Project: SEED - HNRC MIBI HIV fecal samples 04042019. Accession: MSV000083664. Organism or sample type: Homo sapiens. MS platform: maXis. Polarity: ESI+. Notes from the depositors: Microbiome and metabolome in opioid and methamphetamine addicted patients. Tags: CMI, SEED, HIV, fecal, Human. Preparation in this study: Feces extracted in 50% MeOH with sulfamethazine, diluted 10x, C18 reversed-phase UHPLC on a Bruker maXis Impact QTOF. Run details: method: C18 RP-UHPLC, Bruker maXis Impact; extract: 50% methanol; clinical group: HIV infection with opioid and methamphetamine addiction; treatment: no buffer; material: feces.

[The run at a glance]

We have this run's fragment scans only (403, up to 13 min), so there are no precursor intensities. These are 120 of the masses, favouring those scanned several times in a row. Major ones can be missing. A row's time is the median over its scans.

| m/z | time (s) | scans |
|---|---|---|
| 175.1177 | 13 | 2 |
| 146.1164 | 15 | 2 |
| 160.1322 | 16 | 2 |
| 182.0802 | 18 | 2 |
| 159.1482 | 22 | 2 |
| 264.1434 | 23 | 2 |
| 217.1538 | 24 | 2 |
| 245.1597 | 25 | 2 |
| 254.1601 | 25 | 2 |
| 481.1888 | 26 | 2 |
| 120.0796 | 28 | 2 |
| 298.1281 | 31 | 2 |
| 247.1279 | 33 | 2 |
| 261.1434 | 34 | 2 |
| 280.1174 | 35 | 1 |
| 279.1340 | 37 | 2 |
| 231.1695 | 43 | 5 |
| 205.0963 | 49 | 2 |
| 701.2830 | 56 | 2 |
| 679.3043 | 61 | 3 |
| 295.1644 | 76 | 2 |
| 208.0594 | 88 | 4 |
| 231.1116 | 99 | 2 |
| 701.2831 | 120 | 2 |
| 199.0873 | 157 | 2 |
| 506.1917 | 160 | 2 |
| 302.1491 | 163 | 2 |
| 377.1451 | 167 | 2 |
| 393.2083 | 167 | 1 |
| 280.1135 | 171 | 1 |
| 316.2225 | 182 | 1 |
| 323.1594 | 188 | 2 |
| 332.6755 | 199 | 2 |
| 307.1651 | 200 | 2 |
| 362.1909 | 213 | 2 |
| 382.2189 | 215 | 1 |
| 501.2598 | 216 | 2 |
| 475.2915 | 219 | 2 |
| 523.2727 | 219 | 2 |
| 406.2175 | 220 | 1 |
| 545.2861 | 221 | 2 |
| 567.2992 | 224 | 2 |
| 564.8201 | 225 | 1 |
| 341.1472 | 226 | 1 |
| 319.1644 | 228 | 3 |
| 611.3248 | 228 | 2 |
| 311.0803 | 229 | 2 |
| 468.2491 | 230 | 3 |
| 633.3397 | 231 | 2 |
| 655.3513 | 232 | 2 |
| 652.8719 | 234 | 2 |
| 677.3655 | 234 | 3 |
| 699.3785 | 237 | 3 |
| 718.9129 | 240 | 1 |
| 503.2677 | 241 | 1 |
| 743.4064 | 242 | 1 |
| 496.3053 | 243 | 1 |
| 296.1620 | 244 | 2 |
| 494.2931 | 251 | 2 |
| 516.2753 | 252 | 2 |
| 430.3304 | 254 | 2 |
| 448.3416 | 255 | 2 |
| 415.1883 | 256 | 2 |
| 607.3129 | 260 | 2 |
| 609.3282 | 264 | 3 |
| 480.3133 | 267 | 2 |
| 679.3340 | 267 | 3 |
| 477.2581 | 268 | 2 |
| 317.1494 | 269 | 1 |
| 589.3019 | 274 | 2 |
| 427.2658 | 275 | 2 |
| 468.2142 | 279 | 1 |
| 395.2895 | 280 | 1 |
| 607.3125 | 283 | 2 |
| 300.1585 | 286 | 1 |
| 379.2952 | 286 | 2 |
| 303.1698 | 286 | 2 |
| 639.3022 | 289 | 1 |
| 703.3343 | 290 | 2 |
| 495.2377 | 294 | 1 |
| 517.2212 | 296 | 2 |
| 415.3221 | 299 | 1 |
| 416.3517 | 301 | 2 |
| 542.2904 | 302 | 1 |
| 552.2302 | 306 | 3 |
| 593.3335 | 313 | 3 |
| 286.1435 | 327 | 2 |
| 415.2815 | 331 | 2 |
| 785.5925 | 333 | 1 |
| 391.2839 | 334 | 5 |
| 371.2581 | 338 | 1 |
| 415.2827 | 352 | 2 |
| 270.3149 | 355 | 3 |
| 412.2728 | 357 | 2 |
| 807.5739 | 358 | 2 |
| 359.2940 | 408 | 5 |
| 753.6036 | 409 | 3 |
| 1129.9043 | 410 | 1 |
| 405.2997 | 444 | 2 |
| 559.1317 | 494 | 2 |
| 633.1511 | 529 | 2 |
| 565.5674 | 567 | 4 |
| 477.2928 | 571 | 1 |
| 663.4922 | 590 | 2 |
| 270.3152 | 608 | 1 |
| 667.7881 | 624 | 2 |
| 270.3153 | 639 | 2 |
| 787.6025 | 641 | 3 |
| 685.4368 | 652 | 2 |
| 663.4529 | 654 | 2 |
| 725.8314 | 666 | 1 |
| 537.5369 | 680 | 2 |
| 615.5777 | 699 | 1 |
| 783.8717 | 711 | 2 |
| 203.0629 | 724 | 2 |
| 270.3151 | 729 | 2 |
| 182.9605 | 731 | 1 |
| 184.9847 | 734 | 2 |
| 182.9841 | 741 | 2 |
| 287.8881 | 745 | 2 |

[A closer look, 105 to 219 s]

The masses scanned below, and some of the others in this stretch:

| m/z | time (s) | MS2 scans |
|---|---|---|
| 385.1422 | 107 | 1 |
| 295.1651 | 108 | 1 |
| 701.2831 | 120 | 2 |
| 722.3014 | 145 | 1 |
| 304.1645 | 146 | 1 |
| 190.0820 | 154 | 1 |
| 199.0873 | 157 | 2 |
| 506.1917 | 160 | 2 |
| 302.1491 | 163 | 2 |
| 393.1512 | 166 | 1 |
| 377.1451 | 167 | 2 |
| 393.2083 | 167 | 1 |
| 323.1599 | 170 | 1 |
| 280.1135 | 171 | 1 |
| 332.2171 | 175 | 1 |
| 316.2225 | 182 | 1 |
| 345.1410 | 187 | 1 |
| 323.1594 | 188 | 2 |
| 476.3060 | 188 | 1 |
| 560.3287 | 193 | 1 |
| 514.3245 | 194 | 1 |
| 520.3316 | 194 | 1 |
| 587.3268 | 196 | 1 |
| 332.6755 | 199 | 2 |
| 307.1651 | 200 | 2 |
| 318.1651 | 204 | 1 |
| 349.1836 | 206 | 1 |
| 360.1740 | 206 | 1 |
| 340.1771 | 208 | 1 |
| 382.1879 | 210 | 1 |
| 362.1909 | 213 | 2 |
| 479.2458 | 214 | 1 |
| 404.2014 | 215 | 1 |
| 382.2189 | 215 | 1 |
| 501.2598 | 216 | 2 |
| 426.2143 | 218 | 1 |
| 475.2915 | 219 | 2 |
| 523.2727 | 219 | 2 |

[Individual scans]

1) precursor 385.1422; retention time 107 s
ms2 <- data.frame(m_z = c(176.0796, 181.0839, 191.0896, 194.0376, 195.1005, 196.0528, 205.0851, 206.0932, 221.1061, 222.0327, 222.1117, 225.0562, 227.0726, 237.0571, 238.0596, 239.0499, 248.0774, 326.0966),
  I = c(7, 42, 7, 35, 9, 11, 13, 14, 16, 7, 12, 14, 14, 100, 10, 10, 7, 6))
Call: Tentative formulas, best first: C17H25N2O6S+, score 0.15. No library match.

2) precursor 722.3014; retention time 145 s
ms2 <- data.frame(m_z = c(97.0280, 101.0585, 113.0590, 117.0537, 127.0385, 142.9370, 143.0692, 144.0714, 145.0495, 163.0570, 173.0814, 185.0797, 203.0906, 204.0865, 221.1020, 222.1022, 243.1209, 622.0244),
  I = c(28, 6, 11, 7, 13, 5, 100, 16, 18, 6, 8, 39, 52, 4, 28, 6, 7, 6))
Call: Small ions: 127.0385 C6H7O3+, 117.0537 C5H9O3+, 97.0280 C5H5O2+. No formula scored well. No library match.

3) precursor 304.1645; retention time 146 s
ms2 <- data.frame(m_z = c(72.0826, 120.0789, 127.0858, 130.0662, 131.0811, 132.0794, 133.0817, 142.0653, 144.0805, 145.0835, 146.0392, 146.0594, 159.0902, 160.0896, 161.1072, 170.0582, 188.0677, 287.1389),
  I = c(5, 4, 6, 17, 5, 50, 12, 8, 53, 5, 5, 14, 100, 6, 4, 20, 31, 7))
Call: Likely tryptophylvaline, CC(C)C(NC(=O)C(N)Cc1c[nH]c2ccccc12)C(=O)O or a close isomer (C16H21N3O3, [M+H]+). Likely class: Carboxylic acids and derivatives.
Annotated peaks: 120.0789 = C8H10N+ (loss of C8H12N2O3) | 127.0858 = C6H11N2O+ (loss of C10H11NO2) | 131.0811 = C5H11N2O2+ (loss of C11H11NO) | 132.0794 = C9H10N+ (loss of C7H12N2O3) | 144.0805 = C10H10N+ (loss of C6H12N2O3) | 146.0594 = C9H8NO+ (loss of C7H14N2O2) | 159.0902 = C10H11N2+ (loss of C6H11NO3) | 170.0582 = C11H8NO+ (loss of C5H14N2O2)

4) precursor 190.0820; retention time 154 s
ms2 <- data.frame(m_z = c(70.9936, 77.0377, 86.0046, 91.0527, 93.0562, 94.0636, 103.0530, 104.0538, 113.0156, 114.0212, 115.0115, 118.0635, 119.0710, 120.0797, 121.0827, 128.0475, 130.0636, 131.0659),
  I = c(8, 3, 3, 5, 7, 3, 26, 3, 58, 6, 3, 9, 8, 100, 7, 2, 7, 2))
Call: Small ions: 120.0797 C8H10N+, 118.0635 C8H8N+. Possible markers: 120.0797 (phenylalanine immonium). No formula scored well. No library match.

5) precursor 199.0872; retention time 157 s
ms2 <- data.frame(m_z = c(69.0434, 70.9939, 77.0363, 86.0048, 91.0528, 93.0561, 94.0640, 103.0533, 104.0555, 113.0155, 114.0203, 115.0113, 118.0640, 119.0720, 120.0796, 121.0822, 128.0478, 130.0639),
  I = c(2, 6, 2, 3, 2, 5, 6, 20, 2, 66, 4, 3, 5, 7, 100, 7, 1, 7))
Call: Small ions: 130.0639 C9H8N+, 120.0796 C8H10N+, 118.0640 C8H8N+, 103.0533 C8H7+, 94.0640 C6H8N+. Possible markers: 120.0796 (phenylalanine immonium). No formula scored well. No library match.

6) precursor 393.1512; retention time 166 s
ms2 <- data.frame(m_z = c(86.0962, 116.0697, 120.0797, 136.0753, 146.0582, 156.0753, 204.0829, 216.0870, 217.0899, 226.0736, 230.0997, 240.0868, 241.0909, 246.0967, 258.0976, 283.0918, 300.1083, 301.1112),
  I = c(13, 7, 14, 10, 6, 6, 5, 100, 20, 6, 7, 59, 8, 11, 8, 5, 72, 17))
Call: Tentatively COC(=O)NC(C(=O)OC)C(O)Cc1c(C)nc2n(C)c3nc[nH]c3c(=O)n12 (C16H20N6O6, [M+H]+).
Annotated peaks: 86.0962 = C5H12N+ | 116.0697 = C5H10NO2+ | 120.0797 = C8H10N+ | 136.0753 = C8H10NO+ | 146.0582 = C9H8NO+ | 156.0753 = C6H10N3O2+ | 216.0870 = C10H10N5O+ (loss of C6H11NO5) | 230.0997 = C10H16NO5+ (loss of C6H5N5O) | 240.0868 = C12H10N5O+ (loss of C4H11NO5) | 300.1083 = C14H14N5O3+ (loss of C2H7NO3)
Ranked candidates for C16H20N6O6 [M+H]+: COC(=O)NC(C(=O)OC)C(O)Cc1c(C)nc2n(C)c3nc[nH]c3c(=O)n12 (0.62) | COC(=O)NC(CC(O)c1c(C)nc2n(C)c3nc[nH]c3c(=O)n12)C(=O)OC (in silico) (0.03) | something else (0.35)

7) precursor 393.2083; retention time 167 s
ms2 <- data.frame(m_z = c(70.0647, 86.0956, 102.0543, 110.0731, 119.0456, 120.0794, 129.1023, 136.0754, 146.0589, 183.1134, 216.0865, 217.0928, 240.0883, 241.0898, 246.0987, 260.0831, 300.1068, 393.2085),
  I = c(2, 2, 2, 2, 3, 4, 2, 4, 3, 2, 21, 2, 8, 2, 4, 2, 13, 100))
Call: Small ions: 136.0754 C8H10NO+, 129.1023 C6H13N2O+, 120.0794 C8H10N+, 102.0543 C4H8NO2+, 86.0956 C5H12N+, 70.0647 C4H8N+. Possible markers: 136.0754 (tyrosine immonium), 120.0794 (phenylalanine immonium). No formula scored well. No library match.

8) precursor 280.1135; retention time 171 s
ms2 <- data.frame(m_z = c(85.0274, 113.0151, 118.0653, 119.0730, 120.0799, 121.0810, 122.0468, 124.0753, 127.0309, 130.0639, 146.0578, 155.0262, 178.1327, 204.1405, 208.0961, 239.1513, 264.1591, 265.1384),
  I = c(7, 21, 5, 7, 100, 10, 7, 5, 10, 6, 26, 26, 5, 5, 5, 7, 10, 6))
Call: Small ions: 130.0639 C9H8N+, 124.0753 C7H10NO+, 120.0799 C8H10N+, 118.0653 C8H8N+, 85.0274 C4H5O2+. Possible markers: 120.0799 (phenylalanine immonium). No formula scored well. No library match.

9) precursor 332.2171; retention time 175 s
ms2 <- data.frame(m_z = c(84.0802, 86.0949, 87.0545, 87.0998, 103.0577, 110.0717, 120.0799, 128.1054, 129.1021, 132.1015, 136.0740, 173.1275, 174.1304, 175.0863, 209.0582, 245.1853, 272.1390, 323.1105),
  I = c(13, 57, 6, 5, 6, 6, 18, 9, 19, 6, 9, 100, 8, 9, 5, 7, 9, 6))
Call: C15H30N3O5+; most likely C15H29N3O5 as [M+H]+. No structure assigned. Likely class: Carboxylic acids and derivatives.
Annotated peaks: 84.0802 = C5H10N+ | 86.0949 = C5H12N+ | 87.0545 = C3H7N2O+ | 120.0799 = C8H10N+ | 128.1054 = C7H14NO+ | 129.1021 = C6H13N2O+ | 132.1015 = C6H14NO2+ | 136.0740 = C8H10NO+ | 173.1275 = C8H17N2O2+ (loss of C7H13NO3) | 175.0863 = C10H11N2O+ | 245.1853 = C12H25N2O3+ (loss of C3H5NO2)
Ranked candidates for C15H29N3O5 [M+H]+: Ser-Ile-Ile, CCC(C)C(NC(=O)C(NC(=O)C(N)CO)C(C)CC)C(=O)O (0.16) | Ser-Ile-Leu, CCC(C)C(NC(=O)C(N)CO)C(=O)NC(CC(C)C)C(=O)O (0.10) | Ser-Leu-Leu, CC(C)CC(NC(=O)C(CC(C)C)NC(=O)C(N)CO)C(=O)O (0.04) | Ser-Leu-Ile, CCC(C)C(NC(=O)C(CC(C)C)NC(=O)C(N)CO)C(=O)O (0.04) | something else (0.66)

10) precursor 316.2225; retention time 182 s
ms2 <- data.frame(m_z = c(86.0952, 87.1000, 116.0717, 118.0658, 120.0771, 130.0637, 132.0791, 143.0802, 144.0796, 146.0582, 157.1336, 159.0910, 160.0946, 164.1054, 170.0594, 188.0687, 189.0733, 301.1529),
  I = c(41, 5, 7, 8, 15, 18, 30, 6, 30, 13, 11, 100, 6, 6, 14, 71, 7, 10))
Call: Tentative composition C15H30N3O4+.
Annotated peaks: 86.0952 = C5H12N+ | 130.0637 = C9H8N+ | 132.0791 = C9H10N+ | 143.0802 = C6H11N2O2+ (loss of C9H19NO2) | 144.0796 = C10H10N+ | 146.0582 = C9H8NO+ | 159.0910 = C10H11N2+ | 164.1054 = C10H14NO+ | 170.0594 = C11H8NO+

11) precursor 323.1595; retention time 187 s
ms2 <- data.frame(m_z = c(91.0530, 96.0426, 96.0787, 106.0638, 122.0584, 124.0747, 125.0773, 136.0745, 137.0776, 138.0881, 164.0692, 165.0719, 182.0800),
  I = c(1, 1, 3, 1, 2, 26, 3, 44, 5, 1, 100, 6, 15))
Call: Tentative composition C16H23N2O5+.
Annotated peaks: 124.0747 = C7H10NO+ (loss of C9H13NO4) | 136.0745 = C8H10NO+ (loss of C8H13NO4) | 164.0692 = C9H10NO2+ (loss of C7H13NO3) | 182.0800 = C9H12NO3+ (loss of C7H11NO2)

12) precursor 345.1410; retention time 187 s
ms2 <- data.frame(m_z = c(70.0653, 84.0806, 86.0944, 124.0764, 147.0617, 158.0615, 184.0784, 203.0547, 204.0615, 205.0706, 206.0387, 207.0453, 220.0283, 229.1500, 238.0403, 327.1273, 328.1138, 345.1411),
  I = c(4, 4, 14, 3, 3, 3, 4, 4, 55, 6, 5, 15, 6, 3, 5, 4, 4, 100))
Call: Small ions: 84.0806 C5H10N+, 70.0653 C4H8N+. Tentative formulas, best first: C14H25N4O2S2+, score 0.22. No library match.

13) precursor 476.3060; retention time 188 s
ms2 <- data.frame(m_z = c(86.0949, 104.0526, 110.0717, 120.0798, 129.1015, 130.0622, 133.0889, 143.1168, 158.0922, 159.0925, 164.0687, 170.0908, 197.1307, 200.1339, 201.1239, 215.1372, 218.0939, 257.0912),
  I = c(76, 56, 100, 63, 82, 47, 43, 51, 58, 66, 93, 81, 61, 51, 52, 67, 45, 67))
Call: Tentative composition C20H46NO11+. This scan alone may not settle the call.

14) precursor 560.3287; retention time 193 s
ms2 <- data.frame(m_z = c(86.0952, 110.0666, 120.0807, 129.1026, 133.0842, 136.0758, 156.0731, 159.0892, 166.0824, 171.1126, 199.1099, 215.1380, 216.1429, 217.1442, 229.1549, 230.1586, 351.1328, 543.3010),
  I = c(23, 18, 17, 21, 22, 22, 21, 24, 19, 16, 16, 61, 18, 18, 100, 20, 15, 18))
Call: The ion is C24H50NO13+. This scan alone may not settle the call.

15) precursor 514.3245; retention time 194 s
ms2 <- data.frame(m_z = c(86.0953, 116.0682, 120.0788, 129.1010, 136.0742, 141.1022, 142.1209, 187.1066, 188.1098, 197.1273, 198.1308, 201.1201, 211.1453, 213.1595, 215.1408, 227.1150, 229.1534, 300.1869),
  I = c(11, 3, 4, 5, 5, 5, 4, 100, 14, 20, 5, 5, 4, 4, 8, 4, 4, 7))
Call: Tentative composition C24H44N5O7+.
Annotated peaks: 86.0953 = C5H12N+ | 129.1010 = C6H13N2O+ | 136.0742 = C8H10NO+ | 141.1022 = C7H13N2O+ | 187.1066 = C8H15N2O3+ | 197.1273 = C10H17N2O2+ | 215.1408 = C15H19O+ | 229.1534 = C11H21N2O3+ | 300.1869 = C9H26N5O6+

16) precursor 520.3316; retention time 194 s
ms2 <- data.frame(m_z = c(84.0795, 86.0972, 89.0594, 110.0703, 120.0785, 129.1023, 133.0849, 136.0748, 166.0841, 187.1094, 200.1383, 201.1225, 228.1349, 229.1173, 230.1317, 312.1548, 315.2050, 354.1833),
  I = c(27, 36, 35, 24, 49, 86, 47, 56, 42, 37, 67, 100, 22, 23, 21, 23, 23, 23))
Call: The ion is C22H50NO12+. This scan alone may not settle the call.

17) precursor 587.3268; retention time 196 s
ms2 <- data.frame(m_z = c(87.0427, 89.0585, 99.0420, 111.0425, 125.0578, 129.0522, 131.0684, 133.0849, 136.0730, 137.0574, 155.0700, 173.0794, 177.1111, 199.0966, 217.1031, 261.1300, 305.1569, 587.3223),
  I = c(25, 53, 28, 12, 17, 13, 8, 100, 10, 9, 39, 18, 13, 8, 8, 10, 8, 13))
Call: C26H51O14+; most likely C26H50O14 as [M+H]+. No structure assigned.
Annotated peaks: 87.0427 = C4H7O2+ | 89.0585 = C4H9O2+ | 111.0425 = C6H7O2+ | 125.0578 = C7H9O2+ | 131.0684 = C6H11O3+ | 133.0849 = C6H13O3+ | 155.0700 = C8H11O3+ | 173.0794 = C8H13O4+ | 177.1111 = C8H17O4+ | 261.1300 = C12H21O6+ | 305.1569 = C14H25O7+ | 587.3223 = C26H51O14+ precursor
Ranked candidates for C26H50O14 [M+H]+: OCCOCCOCCOCCOCCOC1COC2C(OCCOCCOCCOCCOCCO)COC12 (in silico) (0.09) | O=C(CCCCC(=O)OCCOCCOCCOCCOCCO)OCCOCCOCCOCCOCCO (in silico) (0.04) | something else (0.87)

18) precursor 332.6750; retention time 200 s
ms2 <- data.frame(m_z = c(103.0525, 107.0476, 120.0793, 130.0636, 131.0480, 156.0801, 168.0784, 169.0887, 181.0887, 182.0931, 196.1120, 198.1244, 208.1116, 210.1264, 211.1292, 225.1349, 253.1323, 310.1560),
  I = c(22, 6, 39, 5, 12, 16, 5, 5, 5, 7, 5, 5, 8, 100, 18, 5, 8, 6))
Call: Small ions: 130.0636 C9H8N+, 120.0793 C8H10N+. Possible markers: 120.0793 (phenylalanine immonium). No formula scored well. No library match.

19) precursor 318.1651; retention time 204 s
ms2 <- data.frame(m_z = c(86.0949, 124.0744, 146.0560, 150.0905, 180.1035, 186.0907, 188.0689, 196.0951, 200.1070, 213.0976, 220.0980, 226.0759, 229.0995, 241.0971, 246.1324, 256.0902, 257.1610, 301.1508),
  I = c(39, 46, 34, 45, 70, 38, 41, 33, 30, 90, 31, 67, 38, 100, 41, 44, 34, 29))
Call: Tentative composition C13H24N3O6+. The call may need more than this one scan.
Annotated peaks: 86.0949 = C5H12N+ | 124.0744 = C7H10NO+ (loss of C6H14N2O5) | 150.0905 = C9H12NO+ (loss of C4H12N2O5) | 186.0907 = C12H12NO+ | 188.0689 = C11H10NO2+ | 196.0951 = C10H14NO3+ (loss of C3H10N2O3) | 213.0976 = C10H15NO4+• | 246.1324 = C11H20NO5+ (loss of C2H4N2O) | 256.0902 = C10H14N3O5+

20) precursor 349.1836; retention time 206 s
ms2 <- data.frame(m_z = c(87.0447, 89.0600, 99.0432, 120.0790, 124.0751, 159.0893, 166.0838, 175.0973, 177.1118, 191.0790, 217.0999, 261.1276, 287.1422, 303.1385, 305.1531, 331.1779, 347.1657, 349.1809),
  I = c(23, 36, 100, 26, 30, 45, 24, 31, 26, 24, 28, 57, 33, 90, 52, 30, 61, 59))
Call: Neutral losses: C2H6O to 303.1385. Small ions: 124.0751 C7H10NO+, 89.0600 C4H9O2+. Possible markers: 89.0600 (polyethylene glycol unit). No formula scored well. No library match.

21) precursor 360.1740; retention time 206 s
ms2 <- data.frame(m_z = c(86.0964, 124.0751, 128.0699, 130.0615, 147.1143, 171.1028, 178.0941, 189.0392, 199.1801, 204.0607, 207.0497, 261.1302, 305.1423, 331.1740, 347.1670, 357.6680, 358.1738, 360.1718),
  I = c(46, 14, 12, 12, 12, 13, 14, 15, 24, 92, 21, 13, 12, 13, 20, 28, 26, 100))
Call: Small ions: 124.0751 C7H10NO+, 86.0964 C5H12N+. Possible markers: 86.0964 (leucine or isoleucine immonium). No formula scored well. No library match.

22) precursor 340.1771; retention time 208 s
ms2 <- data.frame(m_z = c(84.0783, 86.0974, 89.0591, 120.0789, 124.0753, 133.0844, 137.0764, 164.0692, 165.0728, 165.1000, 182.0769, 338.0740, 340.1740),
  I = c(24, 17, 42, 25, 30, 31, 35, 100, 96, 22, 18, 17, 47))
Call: Tentative composition C14H30NO6S+. This scan alone may not settle the call.
Annotated peaks: 89.0591 = C4H9O2+ | 120.0789 = C8H10N+ | 124.0753 = C7H10NO+ | 133.0844 = C6H13O3+ | 164.0692 = C9H10NO2+ | 165.0728 = C10H13S+ | 340.1740 = C14H30NO6S+ precursor

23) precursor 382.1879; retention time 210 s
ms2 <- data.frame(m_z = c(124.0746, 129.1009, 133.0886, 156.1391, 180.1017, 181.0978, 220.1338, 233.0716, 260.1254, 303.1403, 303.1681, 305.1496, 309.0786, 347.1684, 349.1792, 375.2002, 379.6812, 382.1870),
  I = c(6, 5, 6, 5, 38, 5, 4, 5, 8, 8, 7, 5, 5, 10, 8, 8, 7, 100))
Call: Neutral losses: C6H10O5 to 220.1338. No formula scored well. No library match.

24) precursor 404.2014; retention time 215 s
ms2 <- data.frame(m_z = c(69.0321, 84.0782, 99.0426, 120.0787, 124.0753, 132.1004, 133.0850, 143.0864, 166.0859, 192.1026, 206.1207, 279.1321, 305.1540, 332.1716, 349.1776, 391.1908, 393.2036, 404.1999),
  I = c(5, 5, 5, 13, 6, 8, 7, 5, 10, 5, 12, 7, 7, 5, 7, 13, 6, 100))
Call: Tentative composition C20H31NNaO6+. Another ion of the same compound would help confirm this.
Annotated peaks: 69.0321 = C4H5O+ | 99.0426 = C5H7O2+ | 120.0787 = C8H10N+ | 124.0753 = C7H10NO+ | 132.1004 = C6H14NO2+ | 133.0850 = C6H13O3+ | 166.0859 = C9H12NO2+ | 391.1908 = C19H30NNaO6+• | 404.1999 = C20H31NNaO6+ precursor

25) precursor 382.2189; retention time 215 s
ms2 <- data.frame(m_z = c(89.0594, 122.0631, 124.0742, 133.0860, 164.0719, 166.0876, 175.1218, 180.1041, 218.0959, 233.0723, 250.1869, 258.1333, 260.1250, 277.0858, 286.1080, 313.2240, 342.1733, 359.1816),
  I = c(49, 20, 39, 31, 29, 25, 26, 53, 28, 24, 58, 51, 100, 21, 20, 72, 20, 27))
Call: Tentative composition C20H32NO6+. This scan alone may not settle the call.

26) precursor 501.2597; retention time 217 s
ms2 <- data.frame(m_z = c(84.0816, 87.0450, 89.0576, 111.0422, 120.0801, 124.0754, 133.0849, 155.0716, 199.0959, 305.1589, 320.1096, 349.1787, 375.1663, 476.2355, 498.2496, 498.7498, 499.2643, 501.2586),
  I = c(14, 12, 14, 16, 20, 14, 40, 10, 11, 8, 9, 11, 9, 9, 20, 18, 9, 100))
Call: Small ions: 124.0754 C7H10NO+, 120.0801 C8H10N+. Possible markers: 120.0801 (phenylalanine immonium). No formula scored well. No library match.

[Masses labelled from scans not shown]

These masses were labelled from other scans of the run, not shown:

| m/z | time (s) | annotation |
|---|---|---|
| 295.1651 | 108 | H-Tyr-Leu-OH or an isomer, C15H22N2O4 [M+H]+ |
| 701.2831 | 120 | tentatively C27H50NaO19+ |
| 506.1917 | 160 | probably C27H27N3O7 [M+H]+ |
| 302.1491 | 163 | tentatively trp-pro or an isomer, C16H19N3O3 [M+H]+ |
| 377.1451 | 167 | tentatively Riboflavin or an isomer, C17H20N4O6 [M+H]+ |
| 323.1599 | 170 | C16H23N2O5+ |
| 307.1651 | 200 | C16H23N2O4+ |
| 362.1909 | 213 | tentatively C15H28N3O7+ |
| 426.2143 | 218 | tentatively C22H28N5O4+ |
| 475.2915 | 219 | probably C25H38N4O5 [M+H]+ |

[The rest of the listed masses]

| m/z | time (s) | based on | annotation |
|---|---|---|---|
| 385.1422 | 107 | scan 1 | unknown |
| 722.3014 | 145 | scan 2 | unknown |
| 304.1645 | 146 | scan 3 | likely tryptophylvaline or an isomer, C16H21N3O3 [M+H]+ |
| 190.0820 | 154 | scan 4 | unknown |
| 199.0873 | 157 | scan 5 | unknown |
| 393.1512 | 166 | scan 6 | tentatively COC(=O)NC(C(=O)OC)C(O)Cc1c(C)nc2n(C)c3nc[nH]c3c(=O)n12, C16H20N6O6 [M+H]+ |
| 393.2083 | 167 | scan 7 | unknown |
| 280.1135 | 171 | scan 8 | unknown |
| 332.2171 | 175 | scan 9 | probably C15H29N3O5 [M+H]+ |
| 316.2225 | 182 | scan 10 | tentatively C15H30N3O4+ |
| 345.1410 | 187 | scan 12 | unknown |
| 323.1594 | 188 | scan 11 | tentatively C16H23N2O5+ |
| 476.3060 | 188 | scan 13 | tentatively C20H46NO11+ |
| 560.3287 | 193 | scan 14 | probably C24H50NO13+ |
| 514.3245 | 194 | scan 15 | tentatively C24H44N5O7+ |
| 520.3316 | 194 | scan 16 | probably C22H50NO12+ |
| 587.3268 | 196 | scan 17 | probably C26H50O14 [M+H]+ |
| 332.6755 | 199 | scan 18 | unknown |
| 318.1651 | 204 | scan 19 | tentatively C13H24N3O6+ |
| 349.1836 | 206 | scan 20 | unknown |
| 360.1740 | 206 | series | probably a PEG-type polymer or detergent, in a series with steps of C2H4O |
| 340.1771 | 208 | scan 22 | tentatively C14H30NO6S+ |
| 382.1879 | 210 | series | probably a PEG-type polymer or detergent, in a series with steps of C2H4O |
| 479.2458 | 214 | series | probably a PEG-type polymer or detergent, in a series with steps of C2H4O |
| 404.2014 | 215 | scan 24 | tentatively C20H31NNaO6+, in a PEG-type series, so probably a contaminant |
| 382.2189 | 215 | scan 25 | tentatively C20H32NO6+ |
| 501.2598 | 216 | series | probably a PEG-type polymer or detergent, in a series with steps of C2H4O |
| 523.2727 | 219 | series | probably a PEG-type polymer or detergent, in a series with steps of C2H4O |